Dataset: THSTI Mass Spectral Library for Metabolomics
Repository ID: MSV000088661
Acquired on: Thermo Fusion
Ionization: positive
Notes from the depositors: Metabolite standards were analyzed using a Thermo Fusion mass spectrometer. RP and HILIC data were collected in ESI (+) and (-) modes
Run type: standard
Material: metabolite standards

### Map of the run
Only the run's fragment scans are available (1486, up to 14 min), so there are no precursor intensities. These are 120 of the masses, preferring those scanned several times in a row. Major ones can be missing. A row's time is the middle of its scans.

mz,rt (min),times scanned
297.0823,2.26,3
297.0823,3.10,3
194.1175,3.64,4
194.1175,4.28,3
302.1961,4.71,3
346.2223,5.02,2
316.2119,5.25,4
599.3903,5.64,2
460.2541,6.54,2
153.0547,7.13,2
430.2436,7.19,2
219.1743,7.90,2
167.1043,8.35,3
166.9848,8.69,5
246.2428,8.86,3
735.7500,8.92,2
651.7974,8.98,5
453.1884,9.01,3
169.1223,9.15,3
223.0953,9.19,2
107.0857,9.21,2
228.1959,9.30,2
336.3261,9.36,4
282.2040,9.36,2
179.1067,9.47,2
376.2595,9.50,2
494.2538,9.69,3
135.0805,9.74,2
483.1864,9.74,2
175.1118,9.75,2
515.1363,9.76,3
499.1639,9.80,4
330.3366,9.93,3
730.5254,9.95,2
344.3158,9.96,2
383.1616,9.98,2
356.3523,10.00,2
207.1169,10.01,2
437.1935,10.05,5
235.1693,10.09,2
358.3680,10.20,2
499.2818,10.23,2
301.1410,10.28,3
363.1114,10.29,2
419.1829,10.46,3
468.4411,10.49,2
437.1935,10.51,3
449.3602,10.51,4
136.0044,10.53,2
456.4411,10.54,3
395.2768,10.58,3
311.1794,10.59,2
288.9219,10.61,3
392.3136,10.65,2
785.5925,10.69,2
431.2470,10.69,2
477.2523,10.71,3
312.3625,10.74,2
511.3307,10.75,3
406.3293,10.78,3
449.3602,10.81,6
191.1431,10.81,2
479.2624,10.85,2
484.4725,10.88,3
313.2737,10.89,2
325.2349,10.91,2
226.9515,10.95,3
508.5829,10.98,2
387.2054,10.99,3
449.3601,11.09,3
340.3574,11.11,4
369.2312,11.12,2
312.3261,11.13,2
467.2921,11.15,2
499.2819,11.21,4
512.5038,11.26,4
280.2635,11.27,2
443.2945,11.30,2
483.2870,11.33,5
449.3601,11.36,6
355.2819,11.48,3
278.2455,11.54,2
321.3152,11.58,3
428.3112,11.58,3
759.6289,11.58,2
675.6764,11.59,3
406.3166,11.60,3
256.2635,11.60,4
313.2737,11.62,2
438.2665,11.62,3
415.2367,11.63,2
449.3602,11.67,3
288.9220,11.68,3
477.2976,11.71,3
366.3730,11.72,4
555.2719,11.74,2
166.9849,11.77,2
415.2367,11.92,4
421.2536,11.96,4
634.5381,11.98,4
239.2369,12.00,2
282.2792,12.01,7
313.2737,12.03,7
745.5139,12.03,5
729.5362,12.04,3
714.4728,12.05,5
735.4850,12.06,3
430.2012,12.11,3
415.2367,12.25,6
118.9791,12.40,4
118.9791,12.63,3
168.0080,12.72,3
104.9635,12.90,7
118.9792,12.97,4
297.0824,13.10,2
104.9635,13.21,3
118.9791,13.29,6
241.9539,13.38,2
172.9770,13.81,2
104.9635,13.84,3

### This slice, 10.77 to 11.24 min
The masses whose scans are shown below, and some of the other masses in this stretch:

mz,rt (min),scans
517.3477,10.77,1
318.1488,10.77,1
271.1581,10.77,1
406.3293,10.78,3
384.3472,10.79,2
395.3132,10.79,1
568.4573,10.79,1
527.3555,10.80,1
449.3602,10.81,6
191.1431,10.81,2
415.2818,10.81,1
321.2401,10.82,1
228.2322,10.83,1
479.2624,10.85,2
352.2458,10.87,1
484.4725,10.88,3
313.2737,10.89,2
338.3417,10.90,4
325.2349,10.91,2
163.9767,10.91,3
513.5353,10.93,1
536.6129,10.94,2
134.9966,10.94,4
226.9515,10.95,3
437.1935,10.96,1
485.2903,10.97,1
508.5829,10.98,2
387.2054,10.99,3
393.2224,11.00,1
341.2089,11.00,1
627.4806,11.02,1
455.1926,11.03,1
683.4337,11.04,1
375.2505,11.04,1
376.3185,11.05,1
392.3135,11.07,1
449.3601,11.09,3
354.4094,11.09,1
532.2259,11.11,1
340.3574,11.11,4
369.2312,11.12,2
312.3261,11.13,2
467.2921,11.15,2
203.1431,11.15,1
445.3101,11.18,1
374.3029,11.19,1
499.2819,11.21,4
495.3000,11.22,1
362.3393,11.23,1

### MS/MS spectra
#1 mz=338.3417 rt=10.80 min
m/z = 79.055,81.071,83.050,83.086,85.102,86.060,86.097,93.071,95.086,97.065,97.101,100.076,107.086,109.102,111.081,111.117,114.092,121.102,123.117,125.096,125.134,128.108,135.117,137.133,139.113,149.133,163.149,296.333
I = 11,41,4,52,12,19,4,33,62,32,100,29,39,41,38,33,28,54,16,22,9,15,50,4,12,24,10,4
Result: C22H44NO+; most likely C22H43NO as [M+H]+. No structure assigned. Estimated probability 0.96.
Peak assignments: 79.055: C6H7+ | 81.071: C6H9+ | 83.086: C6H11+ | 85.102: C6H13+ | 86.060: C4H8NO+ | 86.097: C5H12N+ | 93.071: C7H9+ | 95.086: C7H11+ | 97.065: C6H9O+ | 97.101: C7H13+ | 100.076: C5H10NO+ | 107.086: C8H11+ | 109.102: C8H13+ | 111.081: C7H11O+ | 111.117: C8H15+ | 114.092: C6H12NO+ | 121.102: C9H13+ | 123.117: C9H15+ | 125.096: C8H13O+ | 125.134: C9H17+ | 128.108: C7H14NO+ | 135.117: C10H15+ | 137.133: C10H17+ | 139.113: C9H15O+ | 149.133: C11H17+ | 163.149: C12H19+

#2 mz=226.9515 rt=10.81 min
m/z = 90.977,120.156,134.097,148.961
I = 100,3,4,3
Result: Reads as salt cluster ion. Estimated probability 0.65.

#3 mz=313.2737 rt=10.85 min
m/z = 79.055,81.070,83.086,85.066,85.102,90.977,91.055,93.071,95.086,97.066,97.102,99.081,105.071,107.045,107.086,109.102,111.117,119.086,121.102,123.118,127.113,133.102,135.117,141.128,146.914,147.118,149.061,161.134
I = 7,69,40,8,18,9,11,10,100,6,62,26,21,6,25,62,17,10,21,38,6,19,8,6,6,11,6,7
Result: Tentatively the lipid FA 18:1;O methyl ester (C19H36O3, [M+H]+). Estimated probability 0.57.
Peak assignments: 79.055: C6H7+ | 81.070: C6H9+ | 83.086: C6H11+ | 85.066: C5H9O+ | 85.102: C6H13+ | 91.055: C7H7+ | 93.071: C7H9+ | 95.086: C7H11+ | 97.066: C6H9O+ | 97.102: C7H13+ | 99.081: C6H11O+ | 105.071: C8H9+ | 107.086: C8H11+ | 109.102: C8H13+ | 111.117: C8H15+ | 119.086: C9H11+ | 121.102: C9H13+ | 123.118: C9H15+ | 127.113: C8H15O+ | 133.102: C10H13+ | 135.117: C10H15+ | 141.128: C9H17O+ | 147.118: C11H15+ | 161.134: C12H17+

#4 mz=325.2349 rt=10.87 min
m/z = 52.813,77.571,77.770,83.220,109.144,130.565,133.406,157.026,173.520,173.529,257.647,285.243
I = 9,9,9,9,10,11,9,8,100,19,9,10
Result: Best ion formula, uncertain: C17H34NaO4+. Some main peaks are unassigned, so the spectrum may be mixed.

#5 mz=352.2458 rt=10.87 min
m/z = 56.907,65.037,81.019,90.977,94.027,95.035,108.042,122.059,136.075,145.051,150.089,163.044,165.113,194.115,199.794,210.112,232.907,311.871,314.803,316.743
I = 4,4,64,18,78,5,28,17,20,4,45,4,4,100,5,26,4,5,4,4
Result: C18H35NNaO4+; most likely C18H35NO4 as [M+Na]+. No structure assigned. Estimated probability 0.75.
Peak assignments: 94.027: C3H5NNaO+ | 95.035: C2H7O4+ | 108.042: C4H7NNaO+ | 122.059: C5H9NNaO+ | 136.075: C6H11NNaO+ | 145.051: C6H9O4+ | 150.089: C7H13NNaO+ | 165.113: C7H17O4+ | 194.115: C9H17NNaO2+
Ranked candidates for C18H35NO4 [M+Na]+: CCCCCCCCC1OOC(CCCCCCCC(N)=O)O1 (in silico): 0.19 | something else: 0.81

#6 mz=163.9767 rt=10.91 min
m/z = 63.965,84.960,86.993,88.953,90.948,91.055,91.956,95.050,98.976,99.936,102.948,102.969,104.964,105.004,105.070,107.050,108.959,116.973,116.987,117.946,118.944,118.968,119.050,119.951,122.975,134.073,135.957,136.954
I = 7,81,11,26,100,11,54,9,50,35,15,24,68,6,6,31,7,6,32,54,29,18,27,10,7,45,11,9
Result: Reads as inorganic or metal-containing ion. Estimated probability 0.80.

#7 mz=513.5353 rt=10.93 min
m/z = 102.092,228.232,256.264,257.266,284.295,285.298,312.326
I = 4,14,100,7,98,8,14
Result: Formula candidates: C32H69N2O2+ 0.73. The first would be C32H68N2O2 as [M+H]+. Under C32H69N2O2+: peaks explained: 312.326 C20H42NO+, 284.295 C18H38NO+, 256.264 C16H34NO+, 228.232 C14H30NO+, 102.092 C5H12NO+.

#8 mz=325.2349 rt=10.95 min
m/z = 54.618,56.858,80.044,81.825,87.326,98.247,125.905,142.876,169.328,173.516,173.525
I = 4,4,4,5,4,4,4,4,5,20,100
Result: The ion is C17H34NaO4+. Another ion of the same compound would help confirm this. Some main peaks are unassigned, so the spectrum may be mixed.

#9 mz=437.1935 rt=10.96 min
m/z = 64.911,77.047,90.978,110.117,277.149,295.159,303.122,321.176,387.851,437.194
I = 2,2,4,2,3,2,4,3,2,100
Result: Best ion formula, uncertain: C24H30NaO6+. A better scan would help confirm this.

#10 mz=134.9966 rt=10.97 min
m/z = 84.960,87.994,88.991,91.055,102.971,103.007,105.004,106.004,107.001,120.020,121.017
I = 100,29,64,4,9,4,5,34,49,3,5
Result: Probably not a sample metabolite as such: calcium adduct ion, CaC2H7O4+. Estimated probability 0.92.

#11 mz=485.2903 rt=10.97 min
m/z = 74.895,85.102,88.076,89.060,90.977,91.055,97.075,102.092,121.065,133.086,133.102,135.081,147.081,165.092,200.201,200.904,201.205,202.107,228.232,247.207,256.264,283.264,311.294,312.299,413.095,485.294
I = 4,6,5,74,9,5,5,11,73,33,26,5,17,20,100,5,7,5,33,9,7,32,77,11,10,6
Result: Best ion formula, uncertain: C29H41O6+. Another ion of the same compound would help confirm this. Estimated probability 0.66.
Peak assignments: 85.102: C6H13+ | 91.055: C7H7+ | 121.065: C8H9O+ | 133.102: C10H13+ | 135.081: C9H11O+ | 147.081: C10H11O+ | 165.092: C10H13O2+ | 247.207: C17H27O+ | 283.264: C18H35O2+ | 485.294: C29H41O6+ (precursor)

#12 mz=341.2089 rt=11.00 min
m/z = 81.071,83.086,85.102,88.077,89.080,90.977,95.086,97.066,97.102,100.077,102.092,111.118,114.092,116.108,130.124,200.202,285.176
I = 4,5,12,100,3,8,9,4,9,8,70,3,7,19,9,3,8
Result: Best ion formula, uncertain: C17H34KO4+. Another ion of the same compound would help confirm this.

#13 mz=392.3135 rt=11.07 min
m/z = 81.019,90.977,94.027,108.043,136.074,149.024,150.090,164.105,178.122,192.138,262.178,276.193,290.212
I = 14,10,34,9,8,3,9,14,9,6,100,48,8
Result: C22H43NNaO3+; most likely C22H43NO3 as [M+Na]+. No structure assigned. Estimated probability 0.76.
Peak assignments: 94.027: C3H5NNaO+ | 108.043: C4H7NNaO+ | 136.074: C6H11NNaO+ | 150.090: C7H13NNaO+ | 164.105: C8H15NNaO+ | 262.178: C14H25NNaO2+ | 276.193: C15H27NNaO2+

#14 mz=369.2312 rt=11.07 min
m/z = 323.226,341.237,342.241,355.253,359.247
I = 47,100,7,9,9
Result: Neutral losses: CO to 341.237, CH2O2 to 323.226.

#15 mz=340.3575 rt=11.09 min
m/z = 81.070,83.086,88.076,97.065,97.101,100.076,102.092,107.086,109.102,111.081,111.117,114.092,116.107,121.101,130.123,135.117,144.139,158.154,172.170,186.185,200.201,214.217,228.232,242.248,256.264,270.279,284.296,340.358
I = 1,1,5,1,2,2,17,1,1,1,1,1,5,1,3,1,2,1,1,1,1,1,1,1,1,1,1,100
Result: Tentatively Docosanamide, CCCCCCCCCCCCCCCCCCCCCC(N)=O or a related isomer (C22H45NO, [M+H]+). Estimated probability 0.66. Likely class: Fatty Acyls.
Peak assignments: 81.070: C6H9+ | 83.086: C6H11+ | 88.076: C4H10NO+ | 97.065: C6H9O+ | 97.101: C7H13+ | 100.076: C5H10NO+ | 102.092: C5H12NO+ | 107.086: C8H11+ | 109.102: C8H13+ | 111.081: C7H11O+ | 111.117: C8H15+ | 114.092: C6H12NO+ | 116.107: C6H14NO+ | 121.101: C9H13+ | 130.123: C7H16NO+ | 135.117: C10H15+ | 144.139: C8H18NO+ | 158.154: C9H20NO+ | 172.170: C10H22NO+ | 186.185: C11H24NO+ | 200.201: C12H26NO+ | 214.217: C13H28NO+ | 228.232: C14H30NO+ | 242.248: C15H32NO+ (C7H14 lost) | 256.264: C16H34NO+ (C6H12 lost) | 340.358: C22H46NO+ (precursor)

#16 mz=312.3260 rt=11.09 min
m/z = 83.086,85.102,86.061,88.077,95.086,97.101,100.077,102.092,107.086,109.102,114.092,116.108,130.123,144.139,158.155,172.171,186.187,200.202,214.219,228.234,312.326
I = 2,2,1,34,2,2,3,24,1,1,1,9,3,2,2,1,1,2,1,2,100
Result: C20H42NO+; most likely C20H41NO as [M+H]+. No structure assigned. A better scan would help confirm this. Estimated probability 0.90.
Peak assignments: 83.086: C6H11+ | 85.102: C6H13+ | 88.077: C4H10NO+ | 95.086: C7H11+ | 97.101: C7H13+ | 100.077: C5H10NO+ | 102.092: C5H12NO+ | 109.102: C8H13+ | 114.092: C6H12NO+ | 116.108: C6H14NO+ | 130.123: C7H16NO+ | 144.139: C8H18NO+ | 312.326: C20H42NO+ (precursor)
Ranked candidates for C20H41NO [M+H]+: Icosanamide, CCCCCCCCCCCCCCCCCCCC(N)=O: 0.20 | N-octadecylacetamide, CCCCCCCCCCCCCCCCCCNC(C)=O: 0.04 | something else: 0.76

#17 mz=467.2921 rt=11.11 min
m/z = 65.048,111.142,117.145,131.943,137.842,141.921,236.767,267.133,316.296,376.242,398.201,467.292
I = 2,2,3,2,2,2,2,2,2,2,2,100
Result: The ion is C31H40NaO2+. Another ion of the same compound would help confirm this.

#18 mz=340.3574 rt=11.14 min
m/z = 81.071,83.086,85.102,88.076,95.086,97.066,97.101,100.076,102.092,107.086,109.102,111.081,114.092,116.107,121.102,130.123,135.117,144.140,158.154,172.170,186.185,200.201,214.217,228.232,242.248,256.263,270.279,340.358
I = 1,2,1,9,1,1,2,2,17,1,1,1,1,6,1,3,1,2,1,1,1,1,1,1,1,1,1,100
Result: Tentatively Docosanamide, CCCCCCCCCCCCCCCCCCCCCC(N)=O or a related isomer (C22H45NO, [M+H]+). Estimated probability 0.67.
Peak assignments: 81.071: C6H9+ | 83.086: C6H11+ | 85.102: C6H13+ | 88.076: C4H10NO+ | 95.086: C7H11+ | 97.066: C6H9O+ | 97.101: C7H13+ | 100.076: C5H10NO+ | 102.092: C5H12NO+ | 107.086: C8H11+ | 109.102: C8H13+ | 111.081: C7H11O+ | 114.092: C6H12NO+ | 116.107: C6H14NO+ | 121.102: C9H13+ | 130.123: C7H16NO+ | 135.117: C10H15+ | 144.140: C8H18NO+ | 158.154: C9H20NO+ | 172.170: C10H22NO+ | 186.185: C11H24NO+ | 200.201: C12H26NO+ | 214.217: C13H28NO+ | 228.232: C14H30NO+ | 242.248: C15H32NO+ (C7H14 lost) | 256.263: C16H34NO+ (C6H12 lost) | 270.279: C17H36NO+ (C5H10 lost) | 340.358: C22H46NO+ (precursor)

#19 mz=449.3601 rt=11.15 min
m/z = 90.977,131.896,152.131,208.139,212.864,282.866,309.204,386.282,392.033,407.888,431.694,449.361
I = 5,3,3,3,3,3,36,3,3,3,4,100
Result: C26H50NaO4+; most likely C26H50O4 as [M+Na]+. No structure assigned. A better scan would help confirm this. Estimated probability 0.91.
Peak assignments: 309.204: C16H30NaO4+ | 449.361: C26H50NaO4+ (precursor)
Ranked candidates for C26H50O4 [M+Na]+: bis(8-methylnonyl) hexanedioate, CC(C)CCCCCCCOC(=O)CCCCC(=O)OCCCCCCCC(C)C: 0.12 | didecyl hexanedioate, CCCCCCCCCCOC(=O)CCCCC(=O)OCCCCCCCCCC: 0.04 | bis(2-propylheptyl) hexanedioate, CCCCCC(CCC)COC(=O)CCCCC(=O)OCC(CCC)CCCCC: 0.03 | something else: 0.81

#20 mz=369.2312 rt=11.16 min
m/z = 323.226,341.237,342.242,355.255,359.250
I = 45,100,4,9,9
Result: Neutral losses: CO to 341.237, CH2O2 to 323.226.

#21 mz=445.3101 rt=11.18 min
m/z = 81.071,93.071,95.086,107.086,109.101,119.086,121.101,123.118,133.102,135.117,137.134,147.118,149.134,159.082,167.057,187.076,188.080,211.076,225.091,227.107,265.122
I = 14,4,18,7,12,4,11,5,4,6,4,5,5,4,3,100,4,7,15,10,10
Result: Likely Menaquinone-4, CC(C)=CCCC(C)=CCCC(C)=CCCC(C)=CCC1=C(C)C(=O)c2ccccc2C1=O or a close isomer (C31H40O2, [M+H]+). Estimated probability 0.82. Likely class: Prenol lipids.
Peak assignments: 81.071: C6H9+ | 95.086: C7H11+ | 107.086: C8H11+ | 109.101: C8H13+ | 121.101: C9H13+ | 123.118: C9H15+ | 135.117: C10H15+ | 147.118: C11H15+ | 149.134: C11H17+ | 187.076: C12H11O2+ | 211.076: C14H11O2+ | 225.091: C15H13O2+ | 227.107: C15H15O2+ | 265.122: C18H17O2+
Ranked candidates for C31H40O2 [M+H]+: Menaquinone-4, CC(C)=CCCC(C)=CCCC(C)=CCCC(C)=CCC1=C(C)C(=O)c2ccccc2C1=O: 0.24 | CC(C)=CCCC(C)=CCCC(C)=CCCC1(C)C=Cc2c(C)c(O)c3ccccc3c2O1: 0.04 | something else: 0.72

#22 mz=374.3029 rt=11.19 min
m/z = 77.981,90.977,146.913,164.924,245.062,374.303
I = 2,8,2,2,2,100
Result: Best ion formula, uncertain: C22H41NNaO2+. Another ion of the same compound would help confirm this.

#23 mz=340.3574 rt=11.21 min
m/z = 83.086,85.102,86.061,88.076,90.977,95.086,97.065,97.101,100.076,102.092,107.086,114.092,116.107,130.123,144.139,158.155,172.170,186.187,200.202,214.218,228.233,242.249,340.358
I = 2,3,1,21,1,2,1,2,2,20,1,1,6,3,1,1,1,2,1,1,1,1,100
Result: Tentatively Docosanamide, CCCCCCCCCCCCCCCCCCCCCC(N)=O or a related isomer (C22H45NO, [M+H]+). Estimated probability 0.68.
Peak assignments: 83.086: C6H11+ | 85.102: C6H13+ | 86.061: C4H8NO+ | 88.076: C4H10NO+ | 95.086: C7H11+ | 97.065: C6H9O+ | 97.101: C7H13+ | 100.076: C5H10NO+ | 102.092: C5H12NO+ | 107.086: C8H11+ | 114.092: C6H12NO+ | 116.107: C6H14NO+ | 130.123: C7H16NO+ | 144.139: C8H18NO+ | 158.155: C9H20NO+ | 172.170: C10H22NO+ | 200.202: C12H26NO+ | 214.218: C13H28NO+ | 340.358: C22H46NO+ (precursor)

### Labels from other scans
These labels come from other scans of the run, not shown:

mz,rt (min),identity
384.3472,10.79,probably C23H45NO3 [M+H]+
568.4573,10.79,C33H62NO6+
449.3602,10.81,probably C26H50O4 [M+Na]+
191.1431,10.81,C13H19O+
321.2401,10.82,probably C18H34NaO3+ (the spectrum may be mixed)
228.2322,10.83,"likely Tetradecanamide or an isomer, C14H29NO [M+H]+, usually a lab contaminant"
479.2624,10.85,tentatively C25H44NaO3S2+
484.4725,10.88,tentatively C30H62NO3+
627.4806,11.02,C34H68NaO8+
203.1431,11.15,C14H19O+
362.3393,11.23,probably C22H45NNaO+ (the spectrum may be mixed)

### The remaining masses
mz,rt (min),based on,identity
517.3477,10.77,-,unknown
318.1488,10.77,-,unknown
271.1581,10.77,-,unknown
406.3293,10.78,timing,probably [M+Na]+ of the molecule that gives 384.3472 (C23H45NO3)
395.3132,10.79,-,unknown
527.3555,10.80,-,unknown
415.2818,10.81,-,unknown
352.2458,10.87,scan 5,probably C18H35NO4 [M+Na]+
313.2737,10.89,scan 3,"tentatively FA 18:1;O methyl ester, C19H36O3 [M+H]+"
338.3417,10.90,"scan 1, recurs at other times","probably C22H43NO [M+H]+ (perhaps background, or a peak's tail)"
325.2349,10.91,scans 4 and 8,tentatively C17H34NaO4+ (the spectrum may be mixed)
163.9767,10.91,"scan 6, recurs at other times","probably an inorganic or metal-containing ion (perhaps background, or a peak's tail)"
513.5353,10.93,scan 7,unknown
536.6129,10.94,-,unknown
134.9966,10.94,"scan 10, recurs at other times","probably a calcium adduct ion (perhaps background, or a peak's tail)"
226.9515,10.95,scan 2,probably a salt cluster ion
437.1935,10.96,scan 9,tentatively C24H30NaO6+
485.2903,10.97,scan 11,tentatively C29H41O6+
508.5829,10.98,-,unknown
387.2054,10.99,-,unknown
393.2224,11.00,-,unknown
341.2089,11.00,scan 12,tentatively C17H34KO4+
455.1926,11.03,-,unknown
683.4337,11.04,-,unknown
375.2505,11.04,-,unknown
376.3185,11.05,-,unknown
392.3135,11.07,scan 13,probably C22H43NO3 [M+Na]+
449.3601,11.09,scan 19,probably C26H50O4 [M+Na]+
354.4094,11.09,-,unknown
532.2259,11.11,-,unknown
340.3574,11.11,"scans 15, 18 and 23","tentatively Docosanamide or an isomer, C22H45NO [M+H]+, usually a lab contaminant"
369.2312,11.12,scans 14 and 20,unknown
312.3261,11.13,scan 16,probably C20H41NO [M+H]+
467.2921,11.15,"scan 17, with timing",probably [M+Na]+ of the molecule that gives 445.3101 (likely Menaquinone-4 or an isomer)
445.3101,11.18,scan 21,"likely Menaquinone-4 or an isomer, C31H40O2 [M+H]+"
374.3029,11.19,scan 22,tentatively C22H41NNaO2+
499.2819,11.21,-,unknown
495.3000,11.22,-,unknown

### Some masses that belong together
- At 10.79 min, 2 masses probably come from one molecule, C23H45NO3: 384.3472 [M+H]+ and 406.3293 [M+Na]+.
- At 11.18 min, 2 masses probably come from one molecule, likely Menaquinone-4 or an isomer (C31H40O2): 445.3101 [M+H]+ and 467.2921 [M+Na]+.